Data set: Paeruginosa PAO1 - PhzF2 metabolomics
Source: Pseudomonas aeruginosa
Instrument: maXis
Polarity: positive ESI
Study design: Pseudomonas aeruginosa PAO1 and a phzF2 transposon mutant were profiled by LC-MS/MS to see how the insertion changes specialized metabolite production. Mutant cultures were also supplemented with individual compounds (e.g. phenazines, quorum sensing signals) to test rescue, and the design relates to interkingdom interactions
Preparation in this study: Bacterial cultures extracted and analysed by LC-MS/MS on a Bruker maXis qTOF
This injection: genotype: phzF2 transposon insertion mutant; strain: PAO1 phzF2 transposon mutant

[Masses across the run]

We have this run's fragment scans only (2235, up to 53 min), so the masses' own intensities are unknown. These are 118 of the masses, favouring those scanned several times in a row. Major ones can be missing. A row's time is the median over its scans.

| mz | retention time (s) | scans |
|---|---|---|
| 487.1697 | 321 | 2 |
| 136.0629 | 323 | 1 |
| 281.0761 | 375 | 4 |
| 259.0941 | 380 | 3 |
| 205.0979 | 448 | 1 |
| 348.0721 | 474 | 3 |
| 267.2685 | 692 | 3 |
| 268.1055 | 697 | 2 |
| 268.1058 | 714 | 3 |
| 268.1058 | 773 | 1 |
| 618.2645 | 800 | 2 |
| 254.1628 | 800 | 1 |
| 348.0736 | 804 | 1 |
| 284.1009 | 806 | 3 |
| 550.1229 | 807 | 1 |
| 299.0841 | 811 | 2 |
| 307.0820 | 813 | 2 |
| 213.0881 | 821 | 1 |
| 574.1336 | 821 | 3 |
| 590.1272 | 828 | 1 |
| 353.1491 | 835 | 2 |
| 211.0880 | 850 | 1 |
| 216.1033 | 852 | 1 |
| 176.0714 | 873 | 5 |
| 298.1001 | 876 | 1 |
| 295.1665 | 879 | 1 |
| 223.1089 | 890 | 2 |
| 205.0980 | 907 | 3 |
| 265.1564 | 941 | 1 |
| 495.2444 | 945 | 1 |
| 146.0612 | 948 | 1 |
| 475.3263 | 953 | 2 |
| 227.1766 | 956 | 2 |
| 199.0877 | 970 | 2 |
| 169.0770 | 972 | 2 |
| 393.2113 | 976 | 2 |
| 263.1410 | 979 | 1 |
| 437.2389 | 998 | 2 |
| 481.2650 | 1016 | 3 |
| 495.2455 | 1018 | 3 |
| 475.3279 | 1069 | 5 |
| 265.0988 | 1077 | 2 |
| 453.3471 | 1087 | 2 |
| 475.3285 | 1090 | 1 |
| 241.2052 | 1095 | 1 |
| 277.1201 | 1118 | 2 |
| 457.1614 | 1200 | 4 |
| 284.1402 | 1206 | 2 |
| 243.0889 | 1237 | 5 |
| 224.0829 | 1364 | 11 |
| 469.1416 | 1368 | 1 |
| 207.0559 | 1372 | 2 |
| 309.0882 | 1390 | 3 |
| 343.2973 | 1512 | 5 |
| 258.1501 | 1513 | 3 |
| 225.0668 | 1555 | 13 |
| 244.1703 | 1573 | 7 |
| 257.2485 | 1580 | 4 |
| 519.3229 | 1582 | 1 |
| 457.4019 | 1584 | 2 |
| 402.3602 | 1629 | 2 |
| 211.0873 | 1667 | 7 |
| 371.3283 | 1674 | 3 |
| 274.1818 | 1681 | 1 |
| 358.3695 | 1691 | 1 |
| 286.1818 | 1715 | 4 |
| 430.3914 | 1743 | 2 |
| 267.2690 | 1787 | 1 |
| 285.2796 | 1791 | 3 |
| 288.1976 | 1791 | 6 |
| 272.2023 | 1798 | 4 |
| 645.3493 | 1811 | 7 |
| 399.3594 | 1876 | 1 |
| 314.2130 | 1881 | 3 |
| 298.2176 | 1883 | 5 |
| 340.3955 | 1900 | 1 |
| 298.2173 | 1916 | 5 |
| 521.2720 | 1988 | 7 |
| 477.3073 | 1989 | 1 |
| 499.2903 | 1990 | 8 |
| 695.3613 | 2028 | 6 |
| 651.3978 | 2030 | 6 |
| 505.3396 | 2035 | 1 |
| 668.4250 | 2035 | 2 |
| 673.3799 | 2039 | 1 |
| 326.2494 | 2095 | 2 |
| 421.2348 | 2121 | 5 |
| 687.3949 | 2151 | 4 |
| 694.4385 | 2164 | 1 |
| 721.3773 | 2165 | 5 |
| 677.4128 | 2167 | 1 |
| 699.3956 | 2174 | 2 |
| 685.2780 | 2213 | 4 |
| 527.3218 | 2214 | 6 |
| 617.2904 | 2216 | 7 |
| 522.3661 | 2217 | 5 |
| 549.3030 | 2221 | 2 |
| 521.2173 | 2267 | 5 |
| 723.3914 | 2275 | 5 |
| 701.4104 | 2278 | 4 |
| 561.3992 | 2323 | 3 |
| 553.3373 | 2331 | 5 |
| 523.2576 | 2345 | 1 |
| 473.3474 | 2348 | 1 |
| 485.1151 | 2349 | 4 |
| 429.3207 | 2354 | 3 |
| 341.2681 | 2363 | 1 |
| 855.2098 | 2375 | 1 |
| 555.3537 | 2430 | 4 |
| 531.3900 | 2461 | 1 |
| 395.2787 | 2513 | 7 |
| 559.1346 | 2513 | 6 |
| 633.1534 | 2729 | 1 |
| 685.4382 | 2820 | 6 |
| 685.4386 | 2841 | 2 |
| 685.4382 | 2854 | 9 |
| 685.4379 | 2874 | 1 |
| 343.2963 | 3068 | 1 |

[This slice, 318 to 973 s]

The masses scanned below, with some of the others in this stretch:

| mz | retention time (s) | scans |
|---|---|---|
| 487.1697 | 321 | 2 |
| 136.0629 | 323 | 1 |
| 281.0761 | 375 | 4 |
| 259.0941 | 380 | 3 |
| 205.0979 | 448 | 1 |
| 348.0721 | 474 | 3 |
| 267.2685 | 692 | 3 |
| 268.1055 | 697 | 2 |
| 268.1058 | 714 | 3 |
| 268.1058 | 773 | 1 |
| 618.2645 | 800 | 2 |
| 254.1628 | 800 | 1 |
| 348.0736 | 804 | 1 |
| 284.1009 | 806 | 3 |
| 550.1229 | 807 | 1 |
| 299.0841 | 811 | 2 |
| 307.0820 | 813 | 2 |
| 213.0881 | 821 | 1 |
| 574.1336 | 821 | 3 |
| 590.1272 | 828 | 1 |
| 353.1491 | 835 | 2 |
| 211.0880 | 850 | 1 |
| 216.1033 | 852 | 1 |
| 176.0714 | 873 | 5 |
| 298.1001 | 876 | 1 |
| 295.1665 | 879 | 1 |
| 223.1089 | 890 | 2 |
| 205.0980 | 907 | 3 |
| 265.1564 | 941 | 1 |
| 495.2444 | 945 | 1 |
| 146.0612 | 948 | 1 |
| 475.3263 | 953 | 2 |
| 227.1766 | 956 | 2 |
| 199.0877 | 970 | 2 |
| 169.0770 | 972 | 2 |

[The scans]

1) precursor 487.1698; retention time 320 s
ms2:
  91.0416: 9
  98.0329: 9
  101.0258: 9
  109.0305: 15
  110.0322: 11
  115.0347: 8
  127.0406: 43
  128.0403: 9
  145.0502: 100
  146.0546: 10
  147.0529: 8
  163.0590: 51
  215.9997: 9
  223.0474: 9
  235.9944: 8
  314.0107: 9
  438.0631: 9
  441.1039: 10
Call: Ion formula C18H31O15+; adduct and structure open. Confidence 0.99.
Peak assignments: 127.0406 = C6H7O3+ | 145.0502 = C6H9O4+ | 163.0590 = C6H11O5+

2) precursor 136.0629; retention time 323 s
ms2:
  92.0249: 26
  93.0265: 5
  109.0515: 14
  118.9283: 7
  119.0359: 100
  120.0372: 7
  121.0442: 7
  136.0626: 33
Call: Ion formula C5H6N5+; adduct and structure open. Confidence 0.98. Likely class: Imidazopyrimidines.
Peak assignments: 92.0249 = C4H2N3+ | 109.0515 = C4H5N4+ | 119.0359 = C5H3N4+ | 136.0626 = C5H6N5+ (precursor)

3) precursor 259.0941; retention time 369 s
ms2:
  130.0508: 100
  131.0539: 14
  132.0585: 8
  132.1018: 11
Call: Ion formula C10H15N2O6+; adduct and structure open. Confidence 0.95.
Peak assignments: 130.0508 = C5H8NO3+

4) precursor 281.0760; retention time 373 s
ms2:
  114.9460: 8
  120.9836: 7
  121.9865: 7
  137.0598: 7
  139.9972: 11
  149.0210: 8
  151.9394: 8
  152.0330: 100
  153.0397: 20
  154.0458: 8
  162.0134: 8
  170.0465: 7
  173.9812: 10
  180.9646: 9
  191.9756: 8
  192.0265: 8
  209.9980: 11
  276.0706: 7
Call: Ion formula C10H14N2NaO6+; adduct and structure open. Another ion of the same compound would help confirm this. Confidence 0.93.
Peak assignments: 137.0598 = C8H9O2+ | 152.0330 = C5H7NNaO3+ | 153.0397 = C4H9O6+ | 170.0465 = C7H8NO4+ | 192.0265 = C7H7NNaO4+

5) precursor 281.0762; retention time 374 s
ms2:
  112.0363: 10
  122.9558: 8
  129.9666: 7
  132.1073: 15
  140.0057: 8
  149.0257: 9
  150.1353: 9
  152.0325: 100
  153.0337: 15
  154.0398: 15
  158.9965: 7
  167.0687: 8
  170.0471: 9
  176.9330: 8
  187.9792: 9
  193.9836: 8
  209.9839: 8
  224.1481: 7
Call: Best ion formula, uncertain: C10H14N2NaO6+. Another ion of the same compound would help confirm this. Confidence 0.63.
Peak assignments: 112.0363 = C3H7NNaO2+ | 152.0325 = C5H7NNaO3+

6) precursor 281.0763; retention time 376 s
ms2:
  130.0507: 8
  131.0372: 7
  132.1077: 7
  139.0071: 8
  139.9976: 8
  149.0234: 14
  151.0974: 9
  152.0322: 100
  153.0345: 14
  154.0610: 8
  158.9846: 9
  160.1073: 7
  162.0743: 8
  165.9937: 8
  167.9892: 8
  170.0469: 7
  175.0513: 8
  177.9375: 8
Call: Best ion formula, uncertain: C10H14N2NaO6+. Another ion of the same compound would help confirm this. Confidence 0.54.
Peak assignments: 130.0507 = C5H8NO3+ | 149.0234 = C8H5O3+ | 152.0322 = C5H7NNaO3+ | 167.9892 = C4H3NNaO5+ | 175.0513 = C9H7N2O2+

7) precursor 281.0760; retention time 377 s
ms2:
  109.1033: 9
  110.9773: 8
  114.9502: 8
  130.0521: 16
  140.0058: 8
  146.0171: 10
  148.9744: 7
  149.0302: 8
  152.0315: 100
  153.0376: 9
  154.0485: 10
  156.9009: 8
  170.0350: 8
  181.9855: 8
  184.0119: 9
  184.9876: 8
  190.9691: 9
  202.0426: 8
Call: Best ion formula, uncertain: C10H14N2NaO6+. Another ion of the same compound would help confirm this. Confidence 0.56.
Peak assignments: 152.0315 = C5H7NNaO3+

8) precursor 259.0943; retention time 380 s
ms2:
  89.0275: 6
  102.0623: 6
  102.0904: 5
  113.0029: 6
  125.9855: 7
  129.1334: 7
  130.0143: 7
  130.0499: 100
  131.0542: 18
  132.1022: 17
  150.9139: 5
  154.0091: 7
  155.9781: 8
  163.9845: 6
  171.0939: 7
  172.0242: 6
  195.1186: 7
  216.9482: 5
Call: Best ion formula, uncertain: C10H15N2O6+. Confidence 0.56.
Peak assignments: 102.0904 = C5H12NO+ | 130.0143 = C4H4NO4+ | 130.0499 = C5H8NO3+ | 172.0242 = C6H6NO5+

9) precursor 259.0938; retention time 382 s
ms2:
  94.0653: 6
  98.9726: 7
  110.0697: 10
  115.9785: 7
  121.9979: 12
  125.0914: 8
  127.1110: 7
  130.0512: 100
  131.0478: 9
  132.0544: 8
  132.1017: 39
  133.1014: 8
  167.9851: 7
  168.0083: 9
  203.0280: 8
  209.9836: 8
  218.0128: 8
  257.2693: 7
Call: The ion at 130.0512 would be the monomer if this is a proton-bound dimer. Formula candidates: C10H15N2O6+ 0.20. Mass differences fit C5H7NO3 to 130.0512.

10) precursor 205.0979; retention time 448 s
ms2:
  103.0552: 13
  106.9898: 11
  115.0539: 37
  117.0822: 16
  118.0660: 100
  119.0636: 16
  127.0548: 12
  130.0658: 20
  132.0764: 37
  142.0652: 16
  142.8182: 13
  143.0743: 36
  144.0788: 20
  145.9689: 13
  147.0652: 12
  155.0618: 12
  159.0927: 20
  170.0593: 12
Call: [M+H]+ of C11H12N2O2; probably Tryptophan, NC(Cc1c[nH]c2ccccc12)C(=O)O or a near isomer. Confidence 0.79.
Peak assignments: 103.0552 = C8H7+ | 115.0539 = C9H7+ | 118.0660 = C8H8N+ | 127.0548 = C10H7+ | 130.0658 = C9H8N+ | 142.0652 = C10H8N+ | 155.0618 = C10H7N2+ | 159.0927 = C10H11N2+ | 170.0593 = C11H8NO+
Possible structures for C11H12N2O2 [M+H]+ (probability): Tryptophan, NC(Cc1c[nH]c2ccccc12)C(=O)O (0.34) | not listed (0.66)

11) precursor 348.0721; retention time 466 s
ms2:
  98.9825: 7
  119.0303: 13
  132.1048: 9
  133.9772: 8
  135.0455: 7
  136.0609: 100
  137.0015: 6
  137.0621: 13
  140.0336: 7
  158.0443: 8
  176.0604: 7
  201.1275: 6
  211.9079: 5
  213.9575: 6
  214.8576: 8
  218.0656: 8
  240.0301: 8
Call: Likely formula C10H14N5O7P ([M+H]+, ion C10H15N5O7P+). Confidence 0.87.
Peak assignments: 140.0336 = C6H6NO3+ | 158.0443 = C6H8NO4+
Possible structures for C10H14N5O7P [M+H]+ (probability): 2'-Adenylic acid, Nc1ncnc2c1ncn2C1OC(CO)C(O)C1OP(=O)(O)O (0.09) | Nc1ncnc2c1ncn2C1OC(CO)C2OP(O)(O)(O)OC21 (0.09) | Nc1ncnc2ncn(C3OC(CO)C(O)C3OP(=O)(O)O)c12 (0.03) | 3'-AMP, Nc1ncnc2c1ncn2C1OC(CO)C(OP(=O)(O)O)C1O (0.03) | not listed (0.76)

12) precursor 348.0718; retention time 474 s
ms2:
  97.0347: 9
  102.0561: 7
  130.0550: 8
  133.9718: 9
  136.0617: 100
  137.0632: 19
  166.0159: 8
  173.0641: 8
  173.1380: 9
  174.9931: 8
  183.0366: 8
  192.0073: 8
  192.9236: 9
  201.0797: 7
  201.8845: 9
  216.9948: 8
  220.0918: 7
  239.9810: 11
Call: [M+H]+ of C10H14N5O7P: adenosine 5'-monophosphate, Nc1ncnc2c1ncn2C1OC(COP(=O)(O)O)C(O)C1O, or an isomer much like it. Confidence 0.94.
Peak assignments: 102.0561 = C4H8NO2+ | 192.0073 = C5H7NO5P+
Possible structures for C10H14N5O7P [M+H]+ (probability): adenosine 5'-monophosphate, Nc1ncnc2c1ncn2C1OC(COP(=O)(O)O)C(O)C1O (0.48) | 3'-AMP, Nc1ncnc2c1ncn2C1OC(CO)C(OP(=O)(O)O)C1O (0.18) | 2'-Adenylic acid, Nc1ncnc2c1ncn2C1OC(CO)C(O)C1OP(=O)(O)O (0.10) | Nc1ncnc2c1ncn2C1OC(C(O)P(=O)(O)O)C(O)C1O (0.06) | not listed (0.18)

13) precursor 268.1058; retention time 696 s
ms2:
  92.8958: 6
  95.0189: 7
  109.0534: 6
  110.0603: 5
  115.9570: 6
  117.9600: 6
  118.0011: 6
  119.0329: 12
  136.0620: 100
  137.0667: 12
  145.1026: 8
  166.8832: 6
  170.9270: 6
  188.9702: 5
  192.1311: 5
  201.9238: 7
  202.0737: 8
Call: [M+H]+ of C10H13N5O4; best candidate, uncertain: Adenosine, Nc1ncnc2c1ncn2C1OC(CO)C(O)C1O. Confidence 0.57.
Peak assignments: 110.0603 = C6H8NO+ | 136.0620 = C5H6N5+ | 202.0737 = C9H8N5O+
Possible structures for C10H13N5O4 [M+H]+ (probability): Adenosine, Nc1ncnc2c1ncn2C1OC(CO)C(O)C1O (0.57) | not listed (0.43)

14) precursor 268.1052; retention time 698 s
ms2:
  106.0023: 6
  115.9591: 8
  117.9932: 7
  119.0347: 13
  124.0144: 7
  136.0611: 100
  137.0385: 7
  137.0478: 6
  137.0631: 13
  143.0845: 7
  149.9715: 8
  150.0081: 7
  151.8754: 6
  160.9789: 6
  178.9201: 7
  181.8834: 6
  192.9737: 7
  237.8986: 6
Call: [M+H]+ of C10H13N5O4; a weak lead is Adenosine, Nc1ncnc2c1ncn2C1OC(CO)C(O)C1O or something close to it. Confidence 0.56.
Peak assignments: 106.0023 = C4N3O+ | 124.0144 = C4H2N3O2+
Possible structures for C10H13N5O4 [M+H]+ (probability): Adenosine, Nc1ncnc2c1ncn2C1OC(CO)C(O)C1O (0.26) | not listed (0.74)

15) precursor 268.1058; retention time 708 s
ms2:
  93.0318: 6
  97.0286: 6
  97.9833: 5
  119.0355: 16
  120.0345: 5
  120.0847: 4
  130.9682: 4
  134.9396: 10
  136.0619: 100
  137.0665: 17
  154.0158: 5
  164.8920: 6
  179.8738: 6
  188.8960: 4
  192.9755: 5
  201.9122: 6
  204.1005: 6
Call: [M+H]+ of C10H13N5O4; best candidate, uncertain: Adenosine, Nc1ncnc2c1ncn2C1OC(CO)C(O)C1O. Confidence 0.57.
Peak assignments: 97.0286 = C5H5O2+ | 136.0619 = C5H6N5+
Possible structures for C10H13N5O4 [M+H]+ (probability): Adenosine, Nc1ncnc2c1ncn2C1OC(CO)C(O)C1O (0.57) | not listed (0.43)

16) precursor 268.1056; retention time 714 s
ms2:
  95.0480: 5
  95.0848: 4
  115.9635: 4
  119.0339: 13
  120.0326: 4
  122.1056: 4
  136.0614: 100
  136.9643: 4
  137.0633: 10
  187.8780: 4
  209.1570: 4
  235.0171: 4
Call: [M+H]+ of C10H13N5O4; a weak lead is Adenosine, Nc1ncnc2c1ncn2C1OC(CO)C(O)C1O or something close to it. Confidence 0.57.
Peak assignments: 95.0848 = C7H11+ | 136.0614 = C5H6N5+
Possible structures for C10H13N5O4 [M+H]+ (probability): Adenosine, Nc1ncnc2c1ncn2C1OC(CO)C(O)C1O (0.36) | not listed (0.64)

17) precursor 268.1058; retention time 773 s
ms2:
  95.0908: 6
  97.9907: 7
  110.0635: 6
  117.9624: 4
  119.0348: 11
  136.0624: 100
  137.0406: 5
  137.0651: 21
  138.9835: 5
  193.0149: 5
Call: Likely Adenosine, Nc1ncnc2c1ncn2C1OC(CO)C(O)C1O (C10H13N5O4, [M+H]+). This scan alone may not settle the call. Confidence 0.72.
Peak assignments: 136.0624 = C5H6N5+ protonated adenine
Possible structures for C10H13N5O4 [M+H]+ (probability): Adenosine, Nc1ncnc2c1ncn2C1OC(CO)C(O)C1O (0.72) | not listed (0.28)

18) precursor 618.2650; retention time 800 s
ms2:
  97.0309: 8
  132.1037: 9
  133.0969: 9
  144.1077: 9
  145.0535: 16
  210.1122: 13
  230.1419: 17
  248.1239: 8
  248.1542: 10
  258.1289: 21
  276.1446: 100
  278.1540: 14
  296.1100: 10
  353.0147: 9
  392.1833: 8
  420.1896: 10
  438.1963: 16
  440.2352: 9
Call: Best ion formula, uncertain: C24H44NO17+. Confidence 0.83.
Peak assignments: 210.1122 = C11H16NO3+ | 258.1289 = C19H16N+ | 276.1446 = C12H22NO6+ | 278.1540 = C19H20NO+ | 420.1896 = C18H30NO10+ | 438.1963 = C18H32NO11+

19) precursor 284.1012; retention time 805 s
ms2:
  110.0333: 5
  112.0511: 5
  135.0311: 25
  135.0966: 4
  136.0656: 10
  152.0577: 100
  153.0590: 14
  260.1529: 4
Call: Likely formula C10H13N5O5 ([M+H]+, ion C10H14N5O5+). Confidence 0.91.
Peak assignments: 112.0511 = C4H6N3O+ | 135.0311 = C5H3N4O+ | 152.0577 = C5H6N5O+
Possible structures for C10H13N5O5 [M+H]+ (probability): Guanosine, Nc1nc2c(ncn2C2OC(CO)C(O)C2O)c(=O)[nH]1 (0.07) | Nc1c2ncn(C3OC(CO)C(O)C3O)c2nc[n+]1[O-] (0.06) | Crotonoside, Nc1nc(O)nc2c1ncn2C1OC(CO)C(O)C1O (0.03) | not listed (0.84)

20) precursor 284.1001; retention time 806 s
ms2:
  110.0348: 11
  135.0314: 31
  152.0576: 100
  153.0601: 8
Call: Likely formula C10H13N5O5 ([M+H]+, ion C10H14N5O5+). Confidence 0.92. Likely class: Purine nucleosides.
Peak assignments: 110.0348 = C4H4N3O+ | 152.0576 = C5H6N5O+
Possible structures for C10H13N5O5 [M+H]+ (probability): Guanosine, Nc1nc2c(ncn2C2OC(CO)C(O)C2O)c(=O)[nH]1 (0.40) | not listed (0.60)

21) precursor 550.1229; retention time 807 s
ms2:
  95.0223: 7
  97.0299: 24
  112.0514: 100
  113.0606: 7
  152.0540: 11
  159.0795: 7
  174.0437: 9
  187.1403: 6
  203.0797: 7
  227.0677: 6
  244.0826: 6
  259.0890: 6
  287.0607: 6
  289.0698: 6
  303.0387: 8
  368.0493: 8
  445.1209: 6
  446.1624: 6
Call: Formula candidates: C16H30N3O14P2+ 0.28; C17H29NO17P+ 0.11.

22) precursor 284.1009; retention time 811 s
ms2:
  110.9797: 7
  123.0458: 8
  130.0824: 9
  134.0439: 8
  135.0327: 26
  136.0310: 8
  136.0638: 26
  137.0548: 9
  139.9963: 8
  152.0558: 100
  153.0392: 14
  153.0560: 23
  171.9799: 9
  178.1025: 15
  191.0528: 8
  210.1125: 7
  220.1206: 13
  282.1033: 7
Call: [M+H]+ of C10H13N5O5; a weak lead is Guanosine, Nc1nc2c(ncn2C2OC(CO)C(O)C2O)c(=O)[nH]1 or something close to it. Confidence 0.51.
Peak assignments: 134.0439 = C4H8NO4+ | 137.0548 = C3H9N2O4+ | 153.0392 = C5H5N4O2+
Possible structures for C10H13N5O5 [M+H]+ (probability): Guanosine, Nc1nc2c(ncn2C2OC(CO)C(O)C2O)c(=O)[nH]1 (0.20) | Nc1nc2c(ncn2CC2OC(O)C(O)C2O)c(=O)[nH]1 (0.07) | Crotonoside, Nc1nc(O)nc2c1ncn2C1OC(CO)C(O)C1O (0.06) | 5-[(2-amino-7H-purin-6-yl)oxymethyl]oxolane-2,3,4-triol, Nc1nc(OCC2OC(O)C(O)C2O)c2[nH]cnc2n1 (0.04) | Nc1nc2c(ncn2C2(O)C(O)COC2CO)c(=O)[nH]1 (0.03) | not listed (0.60)

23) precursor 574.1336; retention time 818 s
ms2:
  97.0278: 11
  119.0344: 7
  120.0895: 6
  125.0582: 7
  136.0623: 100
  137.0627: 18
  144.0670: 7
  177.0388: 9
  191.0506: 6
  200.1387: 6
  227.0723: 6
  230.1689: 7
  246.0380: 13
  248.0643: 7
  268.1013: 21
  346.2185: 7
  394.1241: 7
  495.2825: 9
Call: Best ion formula, uncertain: C19H25N7O12P+. Confidence 0.59.
Peak assignments: 97.0278 = C5H5O2+ | 177.0388 = C6H9O6+
Possible structures for C19H24N7O12P [M+H]+ (probability): Nc1ncnc2c1ncn2C1OC(CO)C(OP(=O)(O)OCC2OC(n3ccc(=O)[nH]c3=O)C(O)C2O)C1O (0.21) | Uridylyladenosine, Nc1ncnc2c1ncn2C1OC(COP(=O)(O)OC2C(CO)OC(n3ccc(=O)[nH]c3=O)C2O)C(O)C1O (0.09) | Nc1ncnc2c1ncn2C1OC(COP(=O)(O)OC2C(O)C(CO)OC2n2ccc(O)nc2=O)C(O)C1O (0.05) | Nc1ncnc2c1ncn2C1OC(CC2(n3ccc(=O)[nH]c3=O)OC(COP(=O)(O)O)C(O)C2O)C(O)C1O (0.04) | Nc1ncnc2c1ncn2C1OC(CC(OP(=O)(O)O)C2OC(n3ccc(=O)[nH]c3=O)C(O)C2O)C(O)C1O (0.03) | not listed (0.58)

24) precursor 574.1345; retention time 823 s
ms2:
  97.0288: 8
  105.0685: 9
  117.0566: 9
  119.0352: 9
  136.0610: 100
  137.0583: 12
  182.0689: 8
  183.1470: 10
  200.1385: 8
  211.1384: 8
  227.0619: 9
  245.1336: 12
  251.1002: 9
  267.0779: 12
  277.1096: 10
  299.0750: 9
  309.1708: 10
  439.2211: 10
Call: Best ion formula, uncertain: C19H25N7O12P+. Confidence 0.63.
Peak assignments: 97.0288 = C5H5O2+ | 105.0685 = C8H9+
Possible structures for C19H24N7O12P [M+H]+ (probability): Nc1ncnc2c1ncn2C1OC(CO)C(OP(=O)(O)OCC2OC(n3ccc(=O)[nH]c3=O)C(O)C2O)C1O (0.33) | Uridylyladenosine, Nc1ncnc2c1ncn2C1OC(COP(=O)(O)OC2C(CO)OC(n3ccc(=O)[nH]c3=O)C2O)C(O)C1O (0.07) | Nc1ncnc2c1ncn2C1OC(CC2(n3ccc(=O)[nH]c3=O)OC(COP(=O)(O)O)C(O)C2O)C(O)C1O (0.04) | Nc1ncnc2c1ncn2C1OC(CC(OP(=O)(O)O)C2OC(n3ccc(=O)[nH]c3=O)C(O)C2O)C(O)C1O (0.03) | not listed (0.53)

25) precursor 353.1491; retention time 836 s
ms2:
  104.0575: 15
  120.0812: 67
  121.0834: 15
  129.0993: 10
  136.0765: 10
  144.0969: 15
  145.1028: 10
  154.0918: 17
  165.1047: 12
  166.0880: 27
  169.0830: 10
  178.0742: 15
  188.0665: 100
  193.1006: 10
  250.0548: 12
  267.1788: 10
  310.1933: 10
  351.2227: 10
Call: Unknown.

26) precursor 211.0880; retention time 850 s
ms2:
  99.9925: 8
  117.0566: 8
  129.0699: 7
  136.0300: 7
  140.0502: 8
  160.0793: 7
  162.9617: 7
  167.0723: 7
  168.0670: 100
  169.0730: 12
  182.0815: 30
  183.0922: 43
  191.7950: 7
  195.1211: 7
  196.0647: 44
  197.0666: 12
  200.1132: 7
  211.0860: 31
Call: Likely formula C13H10N2O ([M+H]+, ion C13H11N2O+). Confidence 0.90.
Peak assignments: 129.0699 = C10H9+ | 140.0502 = C10H6N+ | 183.0922 = C12H11N2+ | 211.0860 = C13H11N2O+ (precursor)
Possible structures (probability): Pyocyanin, C[n+]1c2ccccc2nc2c([O-])cccc21 as [M+H]+ (0.26) | C[n+]1c2ccccc2nc2cc(O)ccc21 as [M]+ (0.08) | not listed (0.66)

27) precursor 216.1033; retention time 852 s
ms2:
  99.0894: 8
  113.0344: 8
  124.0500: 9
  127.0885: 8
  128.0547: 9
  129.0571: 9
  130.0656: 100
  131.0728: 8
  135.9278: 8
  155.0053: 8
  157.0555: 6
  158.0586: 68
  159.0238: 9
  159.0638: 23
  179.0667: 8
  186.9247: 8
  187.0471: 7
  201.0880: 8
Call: Likely formula C13H13NO2 ([M+H]+, ion C13H14NO2+). Confidence 0.79.
Peak assignments: 130.0656 = C9H8N+ | 158.0586 = C10H8NO+

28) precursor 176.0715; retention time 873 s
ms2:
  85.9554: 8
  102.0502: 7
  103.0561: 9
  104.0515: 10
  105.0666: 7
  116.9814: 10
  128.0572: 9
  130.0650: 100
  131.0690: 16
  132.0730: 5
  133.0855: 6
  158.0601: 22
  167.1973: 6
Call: Likely formula C10H9NO2 ([M+H]+, ion C10H10NO2+). Confidence 0.94.
Peak assignments: 130.0650 = C9H8N+ | 158.0601 = C10H8NO+
Possible structures for C10H9NO2 [M+H]+ (probability): Indole-3-acetic acid, O=C(O)Cc1c[nH]c2ccccc12 (0.09) | 2-Methylquinoline-3,4-diol, Cc1nc2ccccc2c(O)c1O (0.04) | not listed (0.87)

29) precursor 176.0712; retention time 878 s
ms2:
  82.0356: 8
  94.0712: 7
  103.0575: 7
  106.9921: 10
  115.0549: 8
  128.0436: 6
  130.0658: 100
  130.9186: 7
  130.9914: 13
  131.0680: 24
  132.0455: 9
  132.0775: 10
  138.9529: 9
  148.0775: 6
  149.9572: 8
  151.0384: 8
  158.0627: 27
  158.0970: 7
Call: Likely formula C10H9NO2 ([M+H]+, ion C10H10NO2+). Confidence 0.98.
Peak assignments: 115.0549 = C9H7+ | 130.0658 = C9H8N+ | 132.0455 = C8H6NO+

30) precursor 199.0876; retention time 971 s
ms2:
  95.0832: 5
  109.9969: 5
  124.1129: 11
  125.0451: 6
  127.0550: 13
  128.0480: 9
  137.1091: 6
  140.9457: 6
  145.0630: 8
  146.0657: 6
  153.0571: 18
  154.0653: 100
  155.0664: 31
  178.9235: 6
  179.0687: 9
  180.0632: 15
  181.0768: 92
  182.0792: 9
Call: Likely formula C12H10N2O ([M+H]+, ion C12H11N2O+). Confidence 0.93.
Peak assignments: 127.0550 = C10H7+ | 128.0480 = C9H6N+ | 154.0653 = C11H8N+ | 181.0768 = C12H9N2+
Possible structures for C12H10N2O [M+H]+ (probability): 2-hydroxy-1-methylpyrido[3,4-b]indole, Cc1c2nc3ccccc3c-2ccn1O (0.15) | not listed (0.85)

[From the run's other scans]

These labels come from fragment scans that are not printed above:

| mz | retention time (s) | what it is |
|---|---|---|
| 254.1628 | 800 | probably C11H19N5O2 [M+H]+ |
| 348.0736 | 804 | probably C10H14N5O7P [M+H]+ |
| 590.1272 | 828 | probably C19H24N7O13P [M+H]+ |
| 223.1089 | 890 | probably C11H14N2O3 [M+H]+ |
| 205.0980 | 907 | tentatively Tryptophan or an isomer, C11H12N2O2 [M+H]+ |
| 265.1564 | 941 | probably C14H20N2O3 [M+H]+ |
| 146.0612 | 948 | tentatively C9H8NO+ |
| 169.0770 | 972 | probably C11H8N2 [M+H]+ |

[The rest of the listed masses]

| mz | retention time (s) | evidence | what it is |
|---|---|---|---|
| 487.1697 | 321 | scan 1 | C18H31O15+ |
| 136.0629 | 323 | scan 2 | C5H6N5+ |
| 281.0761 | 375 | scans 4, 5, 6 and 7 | probably C10H14N2NaO6+ |
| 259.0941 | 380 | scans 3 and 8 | C10H15N2O6+ |
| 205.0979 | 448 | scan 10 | likely Tryptophan or an isomer, C11H12N2O2 [M+H]+ |
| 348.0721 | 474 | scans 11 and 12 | adenosine 5'-monophosphate or an isomer, C10H14N5O7P [M+H]+ |
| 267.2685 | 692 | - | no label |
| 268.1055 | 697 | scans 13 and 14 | tentatively Adenosine, C10H13N5O4 [M+H]+ |
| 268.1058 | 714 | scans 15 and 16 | tentatively Adenosine, C10H13N5O4 [M+H]+ |
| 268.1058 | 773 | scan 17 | likely Adenosine, C10H13N5O4 [M+H]+ |
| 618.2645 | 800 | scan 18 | tentatively C24H44NO17+ |
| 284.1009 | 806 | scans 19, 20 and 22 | tentatively Guanosine or an isomer, C10H13N5O5 [M+H]+ |
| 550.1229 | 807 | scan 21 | no label |
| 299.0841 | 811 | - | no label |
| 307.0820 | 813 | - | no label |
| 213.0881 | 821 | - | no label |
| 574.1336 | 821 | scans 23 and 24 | tentatively C19H25N7O12P+ |
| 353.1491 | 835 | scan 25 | no label |
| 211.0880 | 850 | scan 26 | probably C13H10N2O [M+H]+ |
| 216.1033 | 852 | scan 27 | probably C13H13NO2 [M+H]+ |
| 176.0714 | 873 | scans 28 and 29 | probably C10H9NO2 [M+H]+ |
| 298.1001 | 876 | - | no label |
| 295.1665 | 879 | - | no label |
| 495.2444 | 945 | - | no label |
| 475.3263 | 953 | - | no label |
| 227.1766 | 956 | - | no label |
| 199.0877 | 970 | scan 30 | probably C12H10N2O [M+H]+ |